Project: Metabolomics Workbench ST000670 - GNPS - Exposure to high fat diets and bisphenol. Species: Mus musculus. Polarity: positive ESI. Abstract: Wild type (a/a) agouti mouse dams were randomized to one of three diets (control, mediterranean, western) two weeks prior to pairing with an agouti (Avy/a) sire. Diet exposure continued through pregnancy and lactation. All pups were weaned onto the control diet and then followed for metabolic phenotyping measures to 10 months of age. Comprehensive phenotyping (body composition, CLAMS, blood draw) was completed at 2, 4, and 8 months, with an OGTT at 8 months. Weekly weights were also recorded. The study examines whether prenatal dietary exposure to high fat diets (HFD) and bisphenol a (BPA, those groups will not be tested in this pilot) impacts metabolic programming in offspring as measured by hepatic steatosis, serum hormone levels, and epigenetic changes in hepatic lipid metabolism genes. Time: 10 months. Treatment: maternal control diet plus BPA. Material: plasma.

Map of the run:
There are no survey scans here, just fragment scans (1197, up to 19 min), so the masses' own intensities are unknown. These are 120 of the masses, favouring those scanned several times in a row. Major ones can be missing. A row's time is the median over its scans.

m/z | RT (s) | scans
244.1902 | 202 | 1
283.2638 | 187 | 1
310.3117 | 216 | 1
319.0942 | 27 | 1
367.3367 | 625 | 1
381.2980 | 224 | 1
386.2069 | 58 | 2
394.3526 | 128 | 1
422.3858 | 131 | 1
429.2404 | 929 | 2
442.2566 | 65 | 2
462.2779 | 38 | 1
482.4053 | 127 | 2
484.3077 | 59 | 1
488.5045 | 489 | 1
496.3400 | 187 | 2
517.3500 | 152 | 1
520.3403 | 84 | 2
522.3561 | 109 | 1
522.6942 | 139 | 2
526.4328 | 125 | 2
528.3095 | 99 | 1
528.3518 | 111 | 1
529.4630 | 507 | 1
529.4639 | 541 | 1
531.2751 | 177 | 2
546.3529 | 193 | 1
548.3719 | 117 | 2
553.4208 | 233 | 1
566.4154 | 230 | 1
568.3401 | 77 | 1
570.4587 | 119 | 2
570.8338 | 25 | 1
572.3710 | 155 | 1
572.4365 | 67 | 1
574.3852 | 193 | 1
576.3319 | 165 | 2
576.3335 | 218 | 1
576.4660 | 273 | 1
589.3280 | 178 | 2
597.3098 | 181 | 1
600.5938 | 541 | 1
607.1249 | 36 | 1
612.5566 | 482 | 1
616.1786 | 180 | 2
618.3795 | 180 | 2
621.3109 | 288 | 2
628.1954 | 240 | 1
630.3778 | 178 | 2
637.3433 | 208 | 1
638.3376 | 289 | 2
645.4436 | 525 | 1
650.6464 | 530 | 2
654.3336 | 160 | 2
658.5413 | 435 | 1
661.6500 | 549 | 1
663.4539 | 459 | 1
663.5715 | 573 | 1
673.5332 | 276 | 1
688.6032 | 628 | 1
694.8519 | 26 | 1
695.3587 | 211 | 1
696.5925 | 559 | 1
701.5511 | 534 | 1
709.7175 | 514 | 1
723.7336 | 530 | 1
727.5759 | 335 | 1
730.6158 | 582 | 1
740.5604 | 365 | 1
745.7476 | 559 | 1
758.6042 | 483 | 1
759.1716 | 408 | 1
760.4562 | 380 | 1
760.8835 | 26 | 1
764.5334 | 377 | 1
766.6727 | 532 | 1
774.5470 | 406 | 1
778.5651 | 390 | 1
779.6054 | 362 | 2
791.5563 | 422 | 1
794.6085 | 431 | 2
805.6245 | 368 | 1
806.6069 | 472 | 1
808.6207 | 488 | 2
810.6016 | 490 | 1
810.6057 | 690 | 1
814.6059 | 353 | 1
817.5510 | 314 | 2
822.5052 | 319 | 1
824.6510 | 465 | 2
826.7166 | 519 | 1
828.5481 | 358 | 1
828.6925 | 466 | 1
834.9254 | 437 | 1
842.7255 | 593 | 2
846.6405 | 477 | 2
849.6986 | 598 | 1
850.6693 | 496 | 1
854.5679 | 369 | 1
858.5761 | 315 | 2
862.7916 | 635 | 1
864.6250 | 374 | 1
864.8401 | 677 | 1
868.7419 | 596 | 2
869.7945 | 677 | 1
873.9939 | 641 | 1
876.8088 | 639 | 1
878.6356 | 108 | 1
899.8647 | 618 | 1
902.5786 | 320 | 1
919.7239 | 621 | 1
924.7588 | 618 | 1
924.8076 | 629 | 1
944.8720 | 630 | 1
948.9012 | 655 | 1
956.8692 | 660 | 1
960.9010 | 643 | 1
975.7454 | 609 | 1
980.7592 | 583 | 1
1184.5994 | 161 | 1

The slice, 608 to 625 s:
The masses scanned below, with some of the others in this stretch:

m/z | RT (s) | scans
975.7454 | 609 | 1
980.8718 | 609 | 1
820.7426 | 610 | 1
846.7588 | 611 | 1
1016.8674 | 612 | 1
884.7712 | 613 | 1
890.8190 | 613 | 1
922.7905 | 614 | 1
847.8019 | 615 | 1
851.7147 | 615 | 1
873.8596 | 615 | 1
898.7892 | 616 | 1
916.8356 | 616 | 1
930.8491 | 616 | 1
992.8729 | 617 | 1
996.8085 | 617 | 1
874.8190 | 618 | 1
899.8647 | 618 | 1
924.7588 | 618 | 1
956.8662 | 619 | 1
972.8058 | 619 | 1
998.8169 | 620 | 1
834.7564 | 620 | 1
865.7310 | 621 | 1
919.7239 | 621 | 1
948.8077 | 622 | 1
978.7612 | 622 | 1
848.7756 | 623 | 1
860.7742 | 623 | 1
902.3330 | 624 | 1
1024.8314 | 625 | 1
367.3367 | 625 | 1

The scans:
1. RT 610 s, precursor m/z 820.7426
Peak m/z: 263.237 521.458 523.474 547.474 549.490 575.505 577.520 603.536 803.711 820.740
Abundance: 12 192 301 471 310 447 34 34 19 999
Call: triacylglycerol; TG 48:2; C51H94O6; [M+NH4]+.
Assigned peaks: 820.740 C51H98NO6+ (precursor); 803.711 C51H95O6+ (loss of NH3); 603.536 C39H71O4+; 577.520 C37H69O4+; 575.505 C37H67O4+; 549.490 C35H65O4+; 547.474 C35H63O4+; 523.474 C33H63O4+; 521.458 C33H61O4+

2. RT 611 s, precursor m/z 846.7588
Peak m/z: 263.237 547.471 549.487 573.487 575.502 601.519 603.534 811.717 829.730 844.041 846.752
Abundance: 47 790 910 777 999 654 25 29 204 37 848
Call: Level 3: TG 50:3 | C53H96O6 | [M+NH4]+.
Assigned peaks: 846.752 C53H100NO6+ (precursor); 829.730 C53H97O6+ (loss of NH3); 601.519 C39H69O4+; 575.502 C37H67O4+; 573.487 C37H65O4+; 549.487 C35H65O4+; 547.471 C35H63O4+; 263.237 C18H31O+

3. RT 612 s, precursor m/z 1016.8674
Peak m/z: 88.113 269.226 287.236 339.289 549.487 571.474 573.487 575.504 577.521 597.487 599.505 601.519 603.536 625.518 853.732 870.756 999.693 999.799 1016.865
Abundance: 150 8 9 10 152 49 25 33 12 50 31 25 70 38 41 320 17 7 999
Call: Ion formula probably C66H114NO6+.
Assigned peaks: 1016.865 C66H114NO6+ (precursor); 870.756 C55H100NO6+; 853.732 C55H97O6+; 625.518 C41H69O4+; 603.536 C39H71O4+; 601.519 C39H69O4+; 599.505 C39H67O4+; 597.487 C39H65O4+; 575.504 C37H67O4+; 573.487 C37H65O4+; 571.474 C37H63O4+

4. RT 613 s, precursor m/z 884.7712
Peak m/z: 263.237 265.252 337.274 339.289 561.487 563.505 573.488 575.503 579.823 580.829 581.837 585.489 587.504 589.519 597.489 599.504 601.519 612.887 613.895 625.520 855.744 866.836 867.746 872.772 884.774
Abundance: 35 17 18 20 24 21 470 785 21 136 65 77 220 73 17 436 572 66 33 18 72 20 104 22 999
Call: Level 3: TG 53:5 | C56H98O6 | [M+NH4]+.
Assigned peaks: 884.774 C56H102NO6+ (precursor); 867.746 C56H99O6+ (loss of NH3); 855.744 C55H99O6+ (loss of CH3N); 601.519 C39H69O4+; 599.504 C39H67O4+; 589.519 C38H69O4+; 587.504 C38H67O4+; 585.489 C38H65O4+; 575.503 C37H67O4+; 573.488 C37H65O4+; 263.237 C18H31O+

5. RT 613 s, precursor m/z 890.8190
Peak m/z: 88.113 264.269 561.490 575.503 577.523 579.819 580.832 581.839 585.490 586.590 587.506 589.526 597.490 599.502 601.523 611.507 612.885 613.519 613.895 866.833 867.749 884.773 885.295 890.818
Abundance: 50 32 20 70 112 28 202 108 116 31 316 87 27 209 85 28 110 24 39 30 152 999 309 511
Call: Composition C56H108NO6+; not identified further. A better scan would help confirm this. Much of the strong signal is not assigned to this ion.

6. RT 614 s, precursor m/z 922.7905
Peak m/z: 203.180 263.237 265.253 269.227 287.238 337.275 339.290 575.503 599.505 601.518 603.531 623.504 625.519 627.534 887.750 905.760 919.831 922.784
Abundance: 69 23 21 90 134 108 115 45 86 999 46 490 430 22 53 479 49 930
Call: Lipid: TG 56:7 (C59H100O6, [M+NH4]+). Only the total of carbons and double bonds is known.
Assigned peaks: 922.784 C59H104NO6+ (precursor); 905.760 C59H101O6+ (loss of NH3); 887.750 C59H99O5+ (loss of H2O + NH3); 625.519 C41H69O4+; 623.504 C41H67O4+; 603.531 C39H71O4+; 601.518 C39H69O4+; 599.505 C39H67O4+; 575.503 C37H67O4+; 339.290 C21H39O3+; 337.275 C21H37O3+; 287.238 C20H31O+; 269.227 C20H29+; 203.180 C15H23+

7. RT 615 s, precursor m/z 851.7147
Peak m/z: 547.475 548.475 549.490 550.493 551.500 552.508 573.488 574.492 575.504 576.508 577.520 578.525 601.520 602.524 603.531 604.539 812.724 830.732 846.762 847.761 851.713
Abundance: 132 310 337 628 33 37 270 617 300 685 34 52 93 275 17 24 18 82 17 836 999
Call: Elutes with scan 2, and together they fit one molecule, C53H96O6, as [M+NH4]+ there and [M+Na]+ here. The ion is then C53H96NaO6+.

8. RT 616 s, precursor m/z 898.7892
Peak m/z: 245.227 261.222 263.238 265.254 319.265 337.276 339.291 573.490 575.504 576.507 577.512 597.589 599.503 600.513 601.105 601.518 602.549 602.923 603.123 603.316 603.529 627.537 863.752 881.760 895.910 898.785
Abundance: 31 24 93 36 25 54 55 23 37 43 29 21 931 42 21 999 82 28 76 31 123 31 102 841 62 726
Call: [M+NH4]+ of TG 54:5, C57H100O6 (rule-based lipid annotation).
Assigned peaks: 898.785 C57H104NO6+ (precursor); 881.760 C57H101O6+ (loss of NH3); 863.752 C57H99O5+ (loss of H2O + NH3); 603.529 C39H71O4+; 602.549 C39H72NO3+; 601.518 C39H69O4+; 599.503 C39H67O4+; 339.291 C21H39O3+; 337.276 C21H37O3+; 263.238 C18H31O+

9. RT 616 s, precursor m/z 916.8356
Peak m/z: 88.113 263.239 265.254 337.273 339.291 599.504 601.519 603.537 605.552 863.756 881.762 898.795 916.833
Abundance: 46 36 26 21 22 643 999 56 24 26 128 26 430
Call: Ion formula probably C58H110NO6+.
Assigned peaks: 916.833 C58H110NO6+ (precursor); 603.537 C39H71O4+; 601.519 C39H69O4+

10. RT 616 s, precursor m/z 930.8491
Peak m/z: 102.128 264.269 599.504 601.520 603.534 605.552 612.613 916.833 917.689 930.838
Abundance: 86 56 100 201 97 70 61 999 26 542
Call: Ion formula probably C59H112NO6+.
Assigned peaks: 930.838 C59H112NO6+ (precursor); 916.833 C58H110NO6+ (loss of CH2); 612.613 C42H78NO+; 605.552 C39H73O4+; 603.534 C39H71O4+; 601.520 C39H69O4+; 264.269 C18H34N+

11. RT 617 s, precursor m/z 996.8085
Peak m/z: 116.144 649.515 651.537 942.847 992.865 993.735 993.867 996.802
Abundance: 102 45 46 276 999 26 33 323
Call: Ion formula probably C65H106NO6+. Much of the strong signal is not assigned to this ion.

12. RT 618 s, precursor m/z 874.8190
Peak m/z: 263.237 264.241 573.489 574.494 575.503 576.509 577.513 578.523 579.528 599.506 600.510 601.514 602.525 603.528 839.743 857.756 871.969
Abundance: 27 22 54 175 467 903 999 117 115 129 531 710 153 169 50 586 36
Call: Ion formula probably C56H108NO5+.

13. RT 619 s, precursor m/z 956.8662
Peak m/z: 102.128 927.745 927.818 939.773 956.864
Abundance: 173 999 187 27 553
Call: Ion formula probably C61H114NO6+.

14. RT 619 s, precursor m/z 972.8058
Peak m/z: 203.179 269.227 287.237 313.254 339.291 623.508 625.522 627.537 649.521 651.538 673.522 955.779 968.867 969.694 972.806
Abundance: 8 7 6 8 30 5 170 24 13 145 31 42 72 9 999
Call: [M+NH4]+ of TG 60:10, C63H102O6 (rule-based lipid annotation).
Assigned peaks: 972.806 C63H106NO6+ (precursor); 955.779 C63H103O6+ (loss of NH3); 673.522 C45H69O4+; 651.538 C43H71O4+; 649.521 C43H69O4+; 627.537 C41H71O4+; 625.522 C41H69O4+; 339.291 C21H39O3+; 313.254 C22H33O+; 269.227 C20H29+; 203.179 C15H23+

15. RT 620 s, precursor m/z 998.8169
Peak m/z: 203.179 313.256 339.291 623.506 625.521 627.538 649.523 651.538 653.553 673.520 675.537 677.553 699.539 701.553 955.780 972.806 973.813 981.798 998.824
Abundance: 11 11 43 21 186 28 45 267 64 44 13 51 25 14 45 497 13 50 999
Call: Composition C65H108NO6+; not identified further. Class: Glycerolipids.
Assigned peaks: 998.824 C65H108NO6+ (precursor); 981.798 C65H105O6+ (loss of NH3); 972.806 C63H106NO6+ (loss of C2H2); 955.780 C63H103O6+ (loss of C2H5N); 699.539 C47H71O4+; 677.553 C45H73O4+; 673.520 C45H69O4+; 653.553 C43H73O4+; 651.538 C43H71O4+; 649.523 C43H69O4+; 627.538 C41H71O4+; 625.521 C41H69O4+; 623.506 C41H67O4+; 339.291 C21H39O3+

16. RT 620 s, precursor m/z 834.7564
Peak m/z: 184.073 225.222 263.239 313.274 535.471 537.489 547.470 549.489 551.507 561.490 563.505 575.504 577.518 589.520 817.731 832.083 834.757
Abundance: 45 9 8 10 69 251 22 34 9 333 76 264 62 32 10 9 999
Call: Level 3: TG 49:2 | C52H96O6 | [M+NH4]+. Only the total of carbons and double bonds is known.
Assigned peaks: 834.757 C52H100NO6+ (precursor); 589.520 C38H69O4+; 577.518 C37H69O4+; 575.504 C37H67O4+; 563.505 C36H67O4+; 561.490 C36H65O4+; 549.489 C35H65O4+; 547.470 C35H63O4+; 537.489 C34H65O4+; 535.471 C34H63O4+

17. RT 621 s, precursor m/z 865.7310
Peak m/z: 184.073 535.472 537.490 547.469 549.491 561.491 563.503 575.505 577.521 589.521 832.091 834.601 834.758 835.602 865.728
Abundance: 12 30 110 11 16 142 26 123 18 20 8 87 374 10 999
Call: Ion formula probably C54H98NaO6+. Another ion of the same compound would help confirm this.

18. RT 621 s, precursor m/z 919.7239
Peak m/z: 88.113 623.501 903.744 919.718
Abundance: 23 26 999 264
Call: Ion formula probably C57H100KO6+. Another ion of the same compound would help confirm this. Much of the strong signal is not assigned to this ion.

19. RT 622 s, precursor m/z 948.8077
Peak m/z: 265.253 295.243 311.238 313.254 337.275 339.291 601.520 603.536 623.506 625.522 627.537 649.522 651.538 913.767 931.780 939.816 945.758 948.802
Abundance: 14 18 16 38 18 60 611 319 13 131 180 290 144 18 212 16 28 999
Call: Level 3: TG 58:8 | C61H102O6 | [M+NH4]+. Only the total of carbons and double bonds is known.
Assigned peaks: 948.802 C61H106NO6+ (precursor); 931.780 C61H103O6+ (loss of NH3); 651.538 C43H71O4+; 649.522 C43H69O4+; 627.537 C41H71O4+; 625.522 C41H69O4+; 603.536 C39H71O4+; 601.520 C39H69O4+; 339.291 C21H39O3+; 313.254 C22H33O+

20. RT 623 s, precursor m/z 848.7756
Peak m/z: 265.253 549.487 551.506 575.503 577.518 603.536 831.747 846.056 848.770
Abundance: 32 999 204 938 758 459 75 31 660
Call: Level 3: TG 50:2 | C53H98O6 | [M+NH4]+. Sum composition; the individual chains are not resolved.
Assigned peaks: 848.770 C53H102NO6+ (precursor); 831.747 C53H99O6+ (loss of NH3); 603.536 C39H71O4+; 577.518 C37H69O4+; 575.503 C37H67O4+; 551.506 C35H67O4+; 549.487 C35H65O4+

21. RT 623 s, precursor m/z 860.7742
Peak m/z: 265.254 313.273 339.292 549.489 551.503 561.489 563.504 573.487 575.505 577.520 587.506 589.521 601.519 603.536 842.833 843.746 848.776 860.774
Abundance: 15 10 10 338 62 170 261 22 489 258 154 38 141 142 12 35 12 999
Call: triacylglycerol; TG 51:3; C54H98O6; [M+NH4]+.
Assigned peaks: 860.774 C54H102NO6+ (precursor); 843.746 C54H99O6+ (loss of NH3); 603.536 C39H71O4+; 601.519 C39H69O4+; 589.521 C38H69O4+; 587.506 C38H67O4+; 577.520 C37H69O4+; 575.505 C37H67O4+; 573.487 C37H65O4+; 563.504 C36H67O4+; 561.489 C36H65O4+; 551.503 C35H67O4+; 549.489 C35H65O4+

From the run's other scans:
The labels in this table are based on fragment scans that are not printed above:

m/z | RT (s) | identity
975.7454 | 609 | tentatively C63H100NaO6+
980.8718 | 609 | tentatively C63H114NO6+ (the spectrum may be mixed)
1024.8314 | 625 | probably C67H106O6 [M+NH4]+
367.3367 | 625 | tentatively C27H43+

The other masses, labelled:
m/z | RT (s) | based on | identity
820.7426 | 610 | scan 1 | TG 48:2, C51H94O6 [M+NH4]+
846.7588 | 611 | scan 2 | TG 50:3, C53H96O6 [M+NH4]+
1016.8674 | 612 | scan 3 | tentatively C66H114NO6+
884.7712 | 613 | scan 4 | TG 53:5, C56H98O6 [M+NH4]+
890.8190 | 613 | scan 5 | probably C56H108NO6+ (the spectrum may be mixed)
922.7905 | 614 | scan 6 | TG 56:7, C59H100O6 [M+NH4]+
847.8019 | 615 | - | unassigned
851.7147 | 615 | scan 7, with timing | probably [M+Na]+ of the molecule that gives 846.7588 (TG 50:3)
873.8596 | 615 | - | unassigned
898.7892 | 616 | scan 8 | TG 54:5, C57H100O6 [M+NH4]+
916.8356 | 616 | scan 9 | tentatively C58H110NO6+
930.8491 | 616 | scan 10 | tentatively C59H112NO6+
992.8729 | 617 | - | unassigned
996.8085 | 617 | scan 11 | tentatively C65H106NO6+ (the spectrum may be mixed)
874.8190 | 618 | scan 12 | tentatively C56H108NO5+
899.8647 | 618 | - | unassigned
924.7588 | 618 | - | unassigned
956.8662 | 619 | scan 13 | tentatively C61H114NO6+
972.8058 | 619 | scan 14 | TG 60:10, C63H102O6 [M+NH4]+
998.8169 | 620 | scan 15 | C65H108NO6+
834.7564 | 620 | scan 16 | TG 49:2, C52H96O6 [M+NH4]+
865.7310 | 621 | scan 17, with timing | probably [M+Na]+ of the molecule that gives 860.7742 (TG 51:3)
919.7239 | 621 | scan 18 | tentatively C57H100KO6+ (the spectrum may be mixed)
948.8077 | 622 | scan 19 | TG 58:8, C61H102O6 [M+NH4]+
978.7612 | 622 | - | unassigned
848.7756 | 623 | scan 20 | TG 50:2, C53H98O6 [M+NH4]+
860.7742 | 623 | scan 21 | TG 51:3, C54H98O6 [M+NH4]+
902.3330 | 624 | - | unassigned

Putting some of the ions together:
- At 611 s, 2 masses probably come from one molecule, TG 50:3 (C53H96O6): 846.7588 [M+NH4]+ and 851.7147 [M+Na]+.
- At 623 s, 2 masses probably come from one molecule, TG 51:3 (C54H98O6): 860.7742 [M+NH4]+ and 865.7310 [M+Na]+.